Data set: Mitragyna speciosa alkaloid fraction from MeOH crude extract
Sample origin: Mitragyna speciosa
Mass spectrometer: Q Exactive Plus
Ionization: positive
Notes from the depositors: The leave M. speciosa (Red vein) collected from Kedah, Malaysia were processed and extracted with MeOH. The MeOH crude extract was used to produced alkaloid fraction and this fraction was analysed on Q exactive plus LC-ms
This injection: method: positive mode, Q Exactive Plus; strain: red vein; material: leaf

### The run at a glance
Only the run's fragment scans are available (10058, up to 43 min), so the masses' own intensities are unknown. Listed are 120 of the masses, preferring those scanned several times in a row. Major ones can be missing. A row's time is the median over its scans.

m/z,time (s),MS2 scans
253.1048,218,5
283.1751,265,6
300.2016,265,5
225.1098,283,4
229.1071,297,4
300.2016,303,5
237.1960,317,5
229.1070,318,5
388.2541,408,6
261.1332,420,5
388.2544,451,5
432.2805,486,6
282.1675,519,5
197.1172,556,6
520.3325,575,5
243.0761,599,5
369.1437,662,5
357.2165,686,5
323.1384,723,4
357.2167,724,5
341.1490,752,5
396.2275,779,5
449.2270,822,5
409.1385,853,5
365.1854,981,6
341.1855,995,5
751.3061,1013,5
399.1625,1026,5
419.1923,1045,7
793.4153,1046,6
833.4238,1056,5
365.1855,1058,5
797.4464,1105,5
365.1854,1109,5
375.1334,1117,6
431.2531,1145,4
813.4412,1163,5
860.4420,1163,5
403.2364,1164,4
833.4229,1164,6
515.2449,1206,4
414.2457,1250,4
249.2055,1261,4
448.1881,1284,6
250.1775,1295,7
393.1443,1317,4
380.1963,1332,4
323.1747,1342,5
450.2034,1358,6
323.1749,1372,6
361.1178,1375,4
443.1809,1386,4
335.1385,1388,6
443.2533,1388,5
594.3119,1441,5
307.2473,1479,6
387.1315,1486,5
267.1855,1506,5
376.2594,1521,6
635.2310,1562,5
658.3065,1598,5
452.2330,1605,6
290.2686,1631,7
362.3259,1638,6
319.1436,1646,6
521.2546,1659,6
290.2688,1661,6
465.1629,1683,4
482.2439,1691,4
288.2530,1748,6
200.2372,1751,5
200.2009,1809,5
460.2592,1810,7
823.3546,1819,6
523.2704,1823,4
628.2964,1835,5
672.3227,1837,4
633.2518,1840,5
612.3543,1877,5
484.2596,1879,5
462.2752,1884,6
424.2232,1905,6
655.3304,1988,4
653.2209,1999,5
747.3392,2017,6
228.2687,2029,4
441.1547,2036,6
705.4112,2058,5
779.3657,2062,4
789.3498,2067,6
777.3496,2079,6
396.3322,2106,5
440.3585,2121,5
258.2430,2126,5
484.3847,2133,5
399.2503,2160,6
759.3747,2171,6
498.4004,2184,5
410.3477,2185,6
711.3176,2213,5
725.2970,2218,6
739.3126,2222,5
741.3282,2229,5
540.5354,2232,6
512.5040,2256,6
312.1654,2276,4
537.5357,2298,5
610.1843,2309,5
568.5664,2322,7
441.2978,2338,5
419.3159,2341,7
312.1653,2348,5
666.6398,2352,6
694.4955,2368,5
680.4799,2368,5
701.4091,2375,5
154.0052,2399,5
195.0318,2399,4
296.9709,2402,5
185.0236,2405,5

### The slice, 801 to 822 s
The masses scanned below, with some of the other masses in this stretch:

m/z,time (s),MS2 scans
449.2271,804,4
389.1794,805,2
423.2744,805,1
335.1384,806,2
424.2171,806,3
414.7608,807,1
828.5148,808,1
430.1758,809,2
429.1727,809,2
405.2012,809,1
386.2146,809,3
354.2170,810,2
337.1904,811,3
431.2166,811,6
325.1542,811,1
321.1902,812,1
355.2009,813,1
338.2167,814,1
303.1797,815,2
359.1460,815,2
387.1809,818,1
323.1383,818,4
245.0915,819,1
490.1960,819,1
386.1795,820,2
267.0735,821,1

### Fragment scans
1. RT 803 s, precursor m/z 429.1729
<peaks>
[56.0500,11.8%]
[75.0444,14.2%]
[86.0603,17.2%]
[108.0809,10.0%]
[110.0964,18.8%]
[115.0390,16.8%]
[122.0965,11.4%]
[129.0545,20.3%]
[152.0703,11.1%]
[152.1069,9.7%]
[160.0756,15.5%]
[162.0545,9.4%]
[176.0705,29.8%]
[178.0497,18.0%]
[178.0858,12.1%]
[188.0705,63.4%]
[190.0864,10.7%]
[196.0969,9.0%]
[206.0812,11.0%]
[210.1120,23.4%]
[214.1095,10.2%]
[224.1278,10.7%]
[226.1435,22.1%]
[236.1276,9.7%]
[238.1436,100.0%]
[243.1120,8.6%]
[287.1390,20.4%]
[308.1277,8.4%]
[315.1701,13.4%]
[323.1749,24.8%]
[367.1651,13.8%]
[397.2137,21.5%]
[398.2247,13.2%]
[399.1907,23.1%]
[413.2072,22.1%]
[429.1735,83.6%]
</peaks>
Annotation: Ion formula C18H30NaO10+; adduct and structure open. This ion alone may not settle the call. Some main peaks are unassigned, so the spectrum may be mixed.

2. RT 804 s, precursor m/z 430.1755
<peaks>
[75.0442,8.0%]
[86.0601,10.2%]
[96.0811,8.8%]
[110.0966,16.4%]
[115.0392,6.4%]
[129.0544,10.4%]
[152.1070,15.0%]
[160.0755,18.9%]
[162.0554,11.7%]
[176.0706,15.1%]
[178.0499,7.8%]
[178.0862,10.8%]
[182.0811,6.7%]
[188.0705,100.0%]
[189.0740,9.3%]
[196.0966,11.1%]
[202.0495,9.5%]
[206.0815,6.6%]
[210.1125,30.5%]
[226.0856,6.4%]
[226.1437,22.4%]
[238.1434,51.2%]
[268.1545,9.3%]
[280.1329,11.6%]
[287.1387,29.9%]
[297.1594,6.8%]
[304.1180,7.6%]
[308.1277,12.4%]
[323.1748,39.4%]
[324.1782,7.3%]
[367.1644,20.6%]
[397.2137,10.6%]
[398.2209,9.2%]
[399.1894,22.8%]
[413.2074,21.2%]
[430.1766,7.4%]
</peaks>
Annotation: Tentative formulas, best first: C25H24N3O4+ 0.17. Small ions: 115.0392 C5H7O3+, 110.0966 C7H12N+, 96.0811 C6H10N+, 86.0601 C4H8NO+, 75.0442 C3H7O2+.

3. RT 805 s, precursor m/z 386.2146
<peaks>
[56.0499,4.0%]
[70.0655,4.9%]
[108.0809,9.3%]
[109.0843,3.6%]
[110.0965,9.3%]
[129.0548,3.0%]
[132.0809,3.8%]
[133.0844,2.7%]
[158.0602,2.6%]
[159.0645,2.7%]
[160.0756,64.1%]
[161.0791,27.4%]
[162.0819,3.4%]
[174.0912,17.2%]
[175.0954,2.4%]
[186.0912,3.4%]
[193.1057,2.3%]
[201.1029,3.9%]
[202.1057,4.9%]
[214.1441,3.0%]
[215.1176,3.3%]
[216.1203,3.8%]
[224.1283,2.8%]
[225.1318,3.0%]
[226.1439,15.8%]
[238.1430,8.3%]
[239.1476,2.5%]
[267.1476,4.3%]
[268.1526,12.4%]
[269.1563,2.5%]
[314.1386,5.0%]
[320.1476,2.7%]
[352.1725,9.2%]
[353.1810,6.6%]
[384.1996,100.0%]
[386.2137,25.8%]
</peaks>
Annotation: Ion formula C22H29N2O4+; adduct and structure open. What was isolated is the M+1 isotope of that ion.

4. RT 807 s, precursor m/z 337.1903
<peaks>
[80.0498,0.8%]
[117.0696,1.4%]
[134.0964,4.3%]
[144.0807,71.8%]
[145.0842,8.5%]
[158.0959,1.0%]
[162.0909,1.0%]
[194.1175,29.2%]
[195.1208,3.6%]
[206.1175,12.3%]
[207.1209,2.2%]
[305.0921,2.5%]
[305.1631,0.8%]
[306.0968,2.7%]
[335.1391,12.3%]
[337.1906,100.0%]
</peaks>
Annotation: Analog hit: Yohimbine | COC(=O)C1C(O)CCC2CN3CCc4c([nH]c5ccccc45)C3CC21 | [M+H]+ | delta -18.0106 | -H2O. That gives C21H25N2O2+. Probably water lost: an anhydro form, or an in-source dehydration ion of the same compound; the site is not known. The link is tentative.
Annotated peaks: 337.1906 = C21H25N2O2+ (precursor) | 206.1175 = C12H16NO2+ | 194.1175 = C11H16NO2+ | 162.0909 = C10H12NO+ | 158.0959 = C11H12N+ | 144.0807 = C10H10N+ | 134.0964 = C9H12N+ | 117.0696 = C9H9+

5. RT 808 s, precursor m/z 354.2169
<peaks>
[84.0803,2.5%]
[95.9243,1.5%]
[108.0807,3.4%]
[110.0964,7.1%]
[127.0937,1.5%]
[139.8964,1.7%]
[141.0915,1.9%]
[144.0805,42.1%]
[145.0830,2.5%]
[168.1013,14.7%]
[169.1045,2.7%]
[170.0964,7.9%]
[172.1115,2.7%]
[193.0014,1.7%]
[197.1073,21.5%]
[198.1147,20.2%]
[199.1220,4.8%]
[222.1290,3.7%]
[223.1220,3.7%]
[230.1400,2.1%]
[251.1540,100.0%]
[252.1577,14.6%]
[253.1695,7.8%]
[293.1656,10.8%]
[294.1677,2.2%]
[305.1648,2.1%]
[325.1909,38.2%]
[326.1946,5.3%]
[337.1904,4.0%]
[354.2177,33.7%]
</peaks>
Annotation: Best ion formula, uncertain: C21H28N3O2+.
Annotated peaks: 354.2177 = C21H28N3O2+ (precursor) | 325.1909 = C20H25N2O2+ (loss of CH3N) | 293.1656 = C19H21N2O+ (loss of C2H7NO) | 253.1695 = C17H21N2+ | 251.1540 = C17H19N2+ | 199.1220 = C13H15N2+ | 198.1147 = C13H14N2+• | 197.1073 = C13H13N2+ | 170.0964 = C12H12N+ | 168.1013 = C9H14NO2+ | 144.0805 = C10H10N+ | 110.0964 = C7H12N+

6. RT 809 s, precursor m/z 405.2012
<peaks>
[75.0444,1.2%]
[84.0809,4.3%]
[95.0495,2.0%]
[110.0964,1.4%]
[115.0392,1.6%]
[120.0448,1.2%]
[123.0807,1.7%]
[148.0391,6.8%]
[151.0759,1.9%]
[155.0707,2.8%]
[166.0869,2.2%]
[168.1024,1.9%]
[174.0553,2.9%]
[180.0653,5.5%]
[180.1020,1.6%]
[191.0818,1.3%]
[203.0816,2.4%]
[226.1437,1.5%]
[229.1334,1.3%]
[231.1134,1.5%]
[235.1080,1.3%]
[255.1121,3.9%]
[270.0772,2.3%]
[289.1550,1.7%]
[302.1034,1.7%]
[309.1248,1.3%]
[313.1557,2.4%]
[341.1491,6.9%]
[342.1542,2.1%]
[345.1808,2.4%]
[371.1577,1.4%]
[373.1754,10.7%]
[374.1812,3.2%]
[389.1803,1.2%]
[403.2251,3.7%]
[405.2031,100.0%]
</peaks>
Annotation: C21H29N2O6+; most likely C21H28N2O6 as [M+H]+. No structure assigned.
Annotated peaks: 405.2031 = C21H29N2O6+ (precursor) | 373.1754 = C20H25N2O5+ (loss of CH4O) | 345.1808 = C19H25N2O4+ (loss of C2H4O2) | 341.1491 = C19H21N2O4+ | 313.1557 = C18H21N2O3+ (loss of C3H8O3) | 309.1248 = C18H17N2O3+ | 302.1034 = C16H16NO5+ | 289.1550 = C16H21N2O3+ | 255.1121 = C15H15N2O2+ | 235.1080 = C12H15N2O3+ | 231.1134 = C13H15N2O2+ | 229.1334 = C14H17N2O+ | 226.1437 = C12H20NO3+ | 203.0816 = C11H11N2O2+ | 191.0818 = C10H11N2O2+ | 180.1020 = C10H14NO2+ | 180.0653 = C9H10NO3+ | 174.0553 = C10H8NO2+ | 168.1024 = C9H14NO2+ | 166.0869 = C9H12NO2+ | 155.0707 = C8H11O3+ | 151.0759 = C9H11O2+ | 148.0391 = C8H6NO2+ | 123.0807 = C8H11O+ | 120.0448 = C7H6NO+ | 115.0392 = C5H7O3+ | 110.0964 = C7H12N+ | 95.0495 = C6H7O+ | 84.0809 = C5H10N+ | 75.0444 = C3H7O2+

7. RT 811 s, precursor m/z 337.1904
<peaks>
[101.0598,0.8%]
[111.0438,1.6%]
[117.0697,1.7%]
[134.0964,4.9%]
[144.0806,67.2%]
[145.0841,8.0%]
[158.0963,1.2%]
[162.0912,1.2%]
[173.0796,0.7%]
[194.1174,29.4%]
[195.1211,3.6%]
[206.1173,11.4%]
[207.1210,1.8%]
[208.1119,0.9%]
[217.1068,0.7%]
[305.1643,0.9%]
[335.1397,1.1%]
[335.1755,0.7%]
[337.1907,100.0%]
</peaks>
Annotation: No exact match. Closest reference: Yohimbine, COC(=O)C1C(O)CCC2CN3CCc4c([nH]c5ccccc45)C3CC21 ([M+H]+ 355.2016), shifted by -18.0106 (-H2O). Ion formula C21H25N2O2+. Most simply water lost: an anhydro form, or an in-source dehydration ion of the same compound, position undetermined. Treat the relationship as a lead only.
Annotated peaks: 337.1907 = C21H25N2O2+ (precursor) | 208.1119 = C15H14N+ | 206.1173 = C12H16NO2+ | 194.1174 = C11H16NO2+ | 162.0912 = C10H12NO+ | 158.0963 = C11H12N+ | 144.0806 = C10H10N+ | 134.0964 = C9H12N+ | 117.0697 = C9H9+

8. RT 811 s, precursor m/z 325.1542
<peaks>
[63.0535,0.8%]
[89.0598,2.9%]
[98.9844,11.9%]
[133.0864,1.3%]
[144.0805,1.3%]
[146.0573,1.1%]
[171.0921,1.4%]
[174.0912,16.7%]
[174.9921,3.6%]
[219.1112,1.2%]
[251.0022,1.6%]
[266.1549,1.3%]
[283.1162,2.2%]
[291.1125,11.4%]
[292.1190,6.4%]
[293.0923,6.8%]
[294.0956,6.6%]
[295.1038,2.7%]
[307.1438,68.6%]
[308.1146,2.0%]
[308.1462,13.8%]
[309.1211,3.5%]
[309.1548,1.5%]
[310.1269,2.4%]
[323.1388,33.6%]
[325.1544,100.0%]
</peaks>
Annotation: C19H21N2O3+; most likely C19H20N2O3 as [M+H]+. No structure assigned.
Annotated peaks: 325.1544 = C19H21N2O3+ (precursor) | 307.1438 = C19H19N2O2+ (loss of H2O) | 291.1125 = C18H15N2O2+ | 174.0912 = C11H12NO+

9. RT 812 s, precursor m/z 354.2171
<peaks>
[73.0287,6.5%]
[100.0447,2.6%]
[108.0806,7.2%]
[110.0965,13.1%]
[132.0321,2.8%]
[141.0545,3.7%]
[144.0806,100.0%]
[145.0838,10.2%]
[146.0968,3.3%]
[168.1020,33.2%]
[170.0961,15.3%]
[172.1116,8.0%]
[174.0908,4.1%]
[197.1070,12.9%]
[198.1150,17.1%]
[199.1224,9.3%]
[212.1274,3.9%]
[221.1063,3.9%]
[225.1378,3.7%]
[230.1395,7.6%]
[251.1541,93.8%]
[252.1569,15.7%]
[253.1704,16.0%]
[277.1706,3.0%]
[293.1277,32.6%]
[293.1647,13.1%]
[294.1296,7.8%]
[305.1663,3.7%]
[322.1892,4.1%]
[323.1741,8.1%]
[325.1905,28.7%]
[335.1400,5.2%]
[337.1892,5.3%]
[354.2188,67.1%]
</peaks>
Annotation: Best ion formula, uncertain: C21H28N3O2+.
Annotated peaks: 354.2188 = C21H28N3O2+ (precursor) | 337.1892 = C21H25N2O2+ (loss of NH3) | 325.1905 = C20H25N2O2+ (loss of CH3N) | 323.1741 = C20H23N2O2+ (loss of CH5N) | 293.1647 = C19H21N2O+ (loss of C2H7NO) | 253.1704 = C17H21N2+ | 251.1541 = C17H19N2+ | 199.1224 = C13H15N2+ | 198.1150 = C13H14N2+• | 197.1070 = C13H13N2+ | 174.0908 = C11H12NO+ | 172.1116 = C12H14N+ | 170.0961 = C12H12N+ | 168.1020 = C9H14NO2+ | 144.0806 = C10H10N+ | 110.0965 = C7H12N+ | 108.0806 = C7H10N+ | 73.0287 = C3H5O2+

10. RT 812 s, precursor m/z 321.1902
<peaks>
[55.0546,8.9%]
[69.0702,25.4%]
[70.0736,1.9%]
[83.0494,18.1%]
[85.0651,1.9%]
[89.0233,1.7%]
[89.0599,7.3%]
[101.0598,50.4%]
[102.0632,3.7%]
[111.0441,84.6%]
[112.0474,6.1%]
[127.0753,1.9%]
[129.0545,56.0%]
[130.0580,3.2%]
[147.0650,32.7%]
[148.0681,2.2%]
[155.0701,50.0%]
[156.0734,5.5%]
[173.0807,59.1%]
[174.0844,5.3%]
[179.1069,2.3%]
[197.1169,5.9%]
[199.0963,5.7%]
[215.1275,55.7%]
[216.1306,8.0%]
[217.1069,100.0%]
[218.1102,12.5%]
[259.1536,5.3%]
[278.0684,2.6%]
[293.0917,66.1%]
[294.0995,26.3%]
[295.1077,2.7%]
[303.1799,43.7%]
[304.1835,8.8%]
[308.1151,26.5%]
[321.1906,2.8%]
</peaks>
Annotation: Best ion formula, uncertain: C15H29O7+.
Annotated peaks: 321.1906 = C15H29O7+ (precursor) | 303.1799 = C15H27O6+ (loss of H2O) | 259.1536 = C13H23O5+ (loss of C2H6O2) | 217.1069 = C10H17O5+ | 215.1275 = C11H19O4+ | 173.0807 = C8H13O4+ | 155.0701 = C8H11O3+ | 147.0650 = C6H11O4+ | 129.0545 = C6H9O3+ | 111.0441 = C6H7O2+ | 101.0598 = C5H9O2+ | 89.0599 = C4H9O2+ | 83.0494 = C5H7O+ | 69.0702 = C5H9+ | 55.0546 = C4H7+

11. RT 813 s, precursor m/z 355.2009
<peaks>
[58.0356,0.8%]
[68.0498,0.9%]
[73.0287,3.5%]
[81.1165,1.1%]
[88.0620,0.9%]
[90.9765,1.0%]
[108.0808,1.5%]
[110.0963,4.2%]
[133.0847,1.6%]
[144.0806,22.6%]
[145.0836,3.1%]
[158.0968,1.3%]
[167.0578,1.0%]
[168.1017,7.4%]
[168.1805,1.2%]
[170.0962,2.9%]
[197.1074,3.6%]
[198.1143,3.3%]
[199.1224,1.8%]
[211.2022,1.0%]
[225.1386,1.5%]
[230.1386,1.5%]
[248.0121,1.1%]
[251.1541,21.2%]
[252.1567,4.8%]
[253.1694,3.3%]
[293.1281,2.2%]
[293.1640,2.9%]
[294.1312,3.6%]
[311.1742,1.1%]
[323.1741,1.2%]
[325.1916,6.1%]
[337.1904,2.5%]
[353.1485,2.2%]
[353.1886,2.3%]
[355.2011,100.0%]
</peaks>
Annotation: Ion formula C21H27N2O3+; adduct and structure open.
Annotated peaks: 355.2011 = C21H27N2O3+ (precursor) | 337.1904 = C21H25N2O2+ (loss of H2O) | 325.1916 = C20H25N2O2+ (loss of CH2O) | 323.1741 = C20H23N2O2+ (loss of CH4O) | 311.1742 = C19H23N2O2+ (loss of C2H4O) | 293.1640 = C19H21N2O+ (loss of C2H6O2) | 293.1281 = C18H17N2O2+ | 253.1694 = C17H21N2+ | 251.1541 = C17H19N2+ | 225.1386 = C15H17N2+ | 199.1224 = C13H15N2+ | 198.1143 = C13H14N2+• | 197.1074 = C13H13N2+ | 170.0962 = C12H12N+ | 168.1017 = C9H14NO2+ | 158.0968 = C11H12N+ | 144.0806 = C10H10N+ | 110.0963 = C7H12N+ | 108.0808 = C7H10N+ | 73.0287 = C3H5O2+

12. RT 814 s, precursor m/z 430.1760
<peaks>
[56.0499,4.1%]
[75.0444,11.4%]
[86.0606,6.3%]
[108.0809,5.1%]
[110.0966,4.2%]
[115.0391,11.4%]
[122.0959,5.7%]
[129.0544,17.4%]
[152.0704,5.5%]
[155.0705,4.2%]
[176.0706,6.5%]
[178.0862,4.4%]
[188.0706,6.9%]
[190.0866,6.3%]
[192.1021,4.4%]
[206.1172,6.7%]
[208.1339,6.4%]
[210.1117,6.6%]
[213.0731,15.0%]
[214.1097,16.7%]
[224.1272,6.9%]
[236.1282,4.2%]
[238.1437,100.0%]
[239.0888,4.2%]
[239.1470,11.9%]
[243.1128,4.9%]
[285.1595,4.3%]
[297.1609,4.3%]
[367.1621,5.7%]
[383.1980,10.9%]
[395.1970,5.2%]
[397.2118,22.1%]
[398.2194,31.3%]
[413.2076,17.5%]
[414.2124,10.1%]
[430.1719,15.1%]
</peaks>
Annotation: Small ions: 122.0959 C8H12N+, 115.0391 C5H7O3+, 108.0809 C7H10N+, 86.0606 C4H8NO+, 75.0444 C3H7O2+.

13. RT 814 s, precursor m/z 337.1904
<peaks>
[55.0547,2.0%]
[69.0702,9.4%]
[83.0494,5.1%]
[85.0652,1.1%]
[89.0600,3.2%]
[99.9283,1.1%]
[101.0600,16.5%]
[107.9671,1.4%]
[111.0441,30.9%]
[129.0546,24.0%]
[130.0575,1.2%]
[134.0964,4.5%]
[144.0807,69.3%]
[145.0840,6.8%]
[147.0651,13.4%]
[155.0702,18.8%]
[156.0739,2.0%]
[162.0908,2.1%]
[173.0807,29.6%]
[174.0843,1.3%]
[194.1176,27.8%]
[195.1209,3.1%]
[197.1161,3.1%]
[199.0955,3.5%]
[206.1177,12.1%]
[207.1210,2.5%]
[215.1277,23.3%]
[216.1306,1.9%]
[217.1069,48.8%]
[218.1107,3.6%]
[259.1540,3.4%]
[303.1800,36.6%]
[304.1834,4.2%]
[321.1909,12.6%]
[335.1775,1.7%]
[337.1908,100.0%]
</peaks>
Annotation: Best ion formula, uncertain: C21H25N2O2+.

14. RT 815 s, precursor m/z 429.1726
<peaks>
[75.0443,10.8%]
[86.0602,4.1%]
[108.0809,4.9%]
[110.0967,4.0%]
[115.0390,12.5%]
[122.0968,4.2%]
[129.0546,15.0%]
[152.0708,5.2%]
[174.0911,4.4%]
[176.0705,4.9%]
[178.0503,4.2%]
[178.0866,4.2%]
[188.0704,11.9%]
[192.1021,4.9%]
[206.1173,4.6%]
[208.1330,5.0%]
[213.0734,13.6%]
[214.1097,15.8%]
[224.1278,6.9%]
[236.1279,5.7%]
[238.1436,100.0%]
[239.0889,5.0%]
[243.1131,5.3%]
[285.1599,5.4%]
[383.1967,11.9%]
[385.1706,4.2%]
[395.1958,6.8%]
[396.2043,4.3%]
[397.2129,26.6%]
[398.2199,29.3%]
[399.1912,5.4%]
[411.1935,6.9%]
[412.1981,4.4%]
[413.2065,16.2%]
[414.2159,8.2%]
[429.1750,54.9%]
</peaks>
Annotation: Ion formula C18H30NaO10+; adduct and structure open. This ion alone may not settle the call. Some main peaks are unassigned, so the spectrum may be mixed.

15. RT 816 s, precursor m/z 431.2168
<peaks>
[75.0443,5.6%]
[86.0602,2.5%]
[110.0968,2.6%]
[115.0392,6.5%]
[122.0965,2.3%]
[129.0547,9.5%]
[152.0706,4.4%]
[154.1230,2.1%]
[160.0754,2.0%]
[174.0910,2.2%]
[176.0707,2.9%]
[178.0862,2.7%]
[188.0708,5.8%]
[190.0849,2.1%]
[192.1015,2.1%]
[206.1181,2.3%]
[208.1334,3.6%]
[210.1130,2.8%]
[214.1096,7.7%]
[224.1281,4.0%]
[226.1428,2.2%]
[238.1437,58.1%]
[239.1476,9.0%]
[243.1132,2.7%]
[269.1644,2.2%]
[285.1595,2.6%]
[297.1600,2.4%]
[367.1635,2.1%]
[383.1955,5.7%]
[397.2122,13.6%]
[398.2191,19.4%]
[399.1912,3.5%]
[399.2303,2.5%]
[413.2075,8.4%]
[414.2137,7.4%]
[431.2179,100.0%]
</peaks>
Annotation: [M+H]+ of C23H30N2O6; a weak lead is CCC1CN2CCC3(OO)C(=Nc4cccc(OC)c43)C2CC1C(=COC)C(=O)OC or something close to it.
Possible structures for C23H30N2O6 [M+H]+ (probability): CCC1CN2CCC3(OO)C(=Nc4cccc(OC)c43)C2CC1C(=COC)C(=O)OC, p=17% | none of these, p=83%
Annotated peaks: 431.2179 = C23H31N2O6+ (precursor) | 414.2137 = C23H30N2O5+• | 413.2075 = C23H29N2O5+ (loss of H2O) | 399.1912 = C22H27N2O5+ (loss of CH4O) | 383.1955 = C22H27N2O4+ (loss of CH4O2) | 297.1600 = C18H21N2O2+ | 285.1595 = C17H21N2O2+ | 243.1132 = C14H15N2O2+ | 238.1437 = C13H20NO3+ | 224.1281 = C12H18NO3+ | 214.1096 = C13H14N2O+• | 210.1130 = C11H16NO3+ | 208.1334 = C12H18NO2+ | 206.1181 = C12H16NO2+ | 188.0708 = C11H10NO2+ | 178.0862 = C10H12NO2+ | 176.0707 = C10H10NO2+ | 152.0706 = C8H10NO2+ | 129.0547 = C6H9O3+ | 122.0965 = C8H12N+ | 115.0392 = C5H7O3+ | 110.0968 = C7H12N+ | 86.0602 = C4H8NO+ | 75.0443 = C3H7O2+

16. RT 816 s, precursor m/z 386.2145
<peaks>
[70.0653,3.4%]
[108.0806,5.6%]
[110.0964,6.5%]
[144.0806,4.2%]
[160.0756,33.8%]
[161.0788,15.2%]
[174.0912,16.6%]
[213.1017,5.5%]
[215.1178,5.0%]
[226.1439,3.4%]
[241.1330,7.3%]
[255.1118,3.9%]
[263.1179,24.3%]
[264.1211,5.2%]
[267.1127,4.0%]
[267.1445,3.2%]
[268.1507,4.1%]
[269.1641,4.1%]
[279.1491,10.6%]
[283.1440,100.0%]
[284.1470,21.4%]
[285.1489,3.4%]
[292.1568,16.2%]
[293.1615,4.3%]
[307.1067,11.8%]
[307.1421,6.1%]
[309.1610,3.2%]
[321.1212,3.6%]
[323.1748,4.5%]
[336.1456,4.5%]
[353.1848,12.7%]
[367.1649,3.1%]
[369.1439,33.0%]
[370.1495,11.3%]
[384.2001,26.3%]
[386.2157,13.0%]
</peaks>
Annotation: Small ions: 110.0964 C7H12N+, 108.0806 C7H10N+.

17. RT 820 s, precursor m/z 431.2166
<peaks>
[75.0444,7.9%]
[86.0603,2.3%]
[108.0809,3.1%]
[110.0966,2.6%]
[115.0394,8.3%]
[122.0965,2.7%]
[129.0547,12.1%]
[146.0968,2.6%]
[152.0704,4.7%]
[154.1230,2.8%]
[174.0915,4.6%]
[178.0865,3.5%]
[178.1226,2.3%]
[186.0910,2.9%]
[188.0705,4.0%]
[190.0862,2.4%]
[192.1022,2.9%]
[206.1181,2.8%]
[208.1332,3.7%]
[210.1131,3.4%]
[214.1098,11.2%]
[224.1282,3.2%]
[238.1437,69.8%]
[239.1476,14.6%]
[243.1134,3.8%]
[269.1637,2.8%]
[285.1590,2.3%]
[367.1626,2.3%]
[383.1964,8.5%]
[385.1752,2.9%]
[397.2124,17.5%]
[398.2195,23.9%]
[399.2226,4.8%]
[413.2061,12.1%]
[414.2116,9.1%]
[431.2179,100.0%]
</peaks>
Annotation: [M+H]+ of C23H30N2O6; a weak lead is CCC1CN2CCC3(OO)C(=Nc4cccc(OC)c43)C2CC1C(=COC)C(=O)OC or something close to it. Class: Corynanthean-type alkaloids.
Annotated peaks: 431.2179 = C23H31N2O6+ (precursor) | 413.2061 = C23H29N2O5+ (loss of H2O) | 385.1752 = C21H25N2O5+ (loss of C2H6O) | 383.1964 = C22H27N2O4+ (loss of CH4O2) | 269.1637 = C17H21N2O+ | 243.1134 = C14H15N2O2+ | 238.1437 = C13H20NO3+ | 224.1282 = C12H18NO3+ | 214.1098 = C13H14N2O+• | 210.1131 = C11H16NO3+ | 208.1332 = C12H18NO2+ | 192.1022 = C11H14NO2+ | 188.0705 = C11H10NO2+ | 186.0910 = C12H12NO+ | 178.0865 = C10H12NO2+ | 174.0915 = C11H12NO+ | 152.0704 = C8H10NO2+ | 129.0547 = C6H9O3+ | 115.0394 = C5H7O3+ | 108.0809 = C7H10N+ | 75.0444 = C3H7O2+

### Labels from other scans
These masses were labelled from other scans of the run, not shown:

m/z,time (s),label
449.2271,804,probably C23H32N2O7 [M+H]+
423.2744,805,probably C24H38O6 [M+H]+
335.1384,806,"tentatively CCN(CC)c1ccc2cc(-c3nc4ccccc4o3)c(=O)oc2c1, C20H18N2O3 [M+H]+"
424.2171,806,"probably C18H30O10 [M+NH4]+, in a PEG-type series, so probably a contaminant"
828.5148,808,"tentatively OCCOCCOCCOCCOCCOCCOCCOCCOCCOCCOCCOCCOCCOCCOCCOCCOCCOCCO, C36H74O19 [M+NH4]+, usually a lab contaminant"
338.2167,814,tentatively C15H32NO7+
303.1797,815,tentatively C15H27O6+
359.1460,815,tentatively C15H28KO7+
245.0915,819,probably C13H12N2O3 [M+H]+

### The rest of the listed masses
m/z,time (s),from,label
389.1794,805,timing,"probably [M+H-H2O]+ of the molecule that gives 424.2171 (C18H30O10), in a PEG-type series, so probably a contaminant"
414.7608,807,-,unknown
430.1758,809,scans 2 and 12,unknown
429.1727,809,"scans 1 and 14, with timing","probably [M+Na]+ of the molecule that gives 424.2171 (C18H30O10), in a PEG-type series, so probably a contaminant"
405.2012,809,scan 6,probably C21H28N2O6 [M+H]+
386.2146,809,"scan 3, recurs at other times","perhaps an isotope peak of C22H29N2O4+ (perhaps background, or a peak's tail)"
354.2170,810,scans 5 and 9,tentatively C21H28N3O2+
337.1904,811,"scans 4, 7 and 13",C21H25N2O2+
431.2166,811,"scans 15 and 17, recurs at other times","tentatively CCC1CN2CCC3(OO)C(=Nc4cccc(OC)c43)C2CC1C(=COC)C(=O)OC or an isomer, C23H30N2O6 [M+H]+ (perhaps background, or a peak's tail)"
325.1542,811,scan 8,probably C19H20N2O3 [M+H]+
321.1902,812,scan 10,tentatively C15H29O7+
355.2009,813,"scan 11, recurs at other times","C21H27N2O3+ (perhaps background, or a peak's tail)"
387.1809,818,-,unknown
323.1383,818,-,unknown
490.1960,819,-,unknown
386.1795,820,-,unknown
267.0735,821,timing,probably [M+Na]+ of the molecule that gives 245.0915 (C13H12N2O3)

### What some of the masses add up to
- At 806 s, 3 masses probably come from one molecule, C18H30O10, in a PEG-type series, so probably a contaminant: 424.2171 [M+NH4]+, 429.1727 [M+Na]+ and 389.1794 [M+H-H2O]+.
- At 819 s, 2 masses probably come from one molecule, C13H12N2O3: 245.0915 [M+H]+ and 267.0735 [M+Na]+.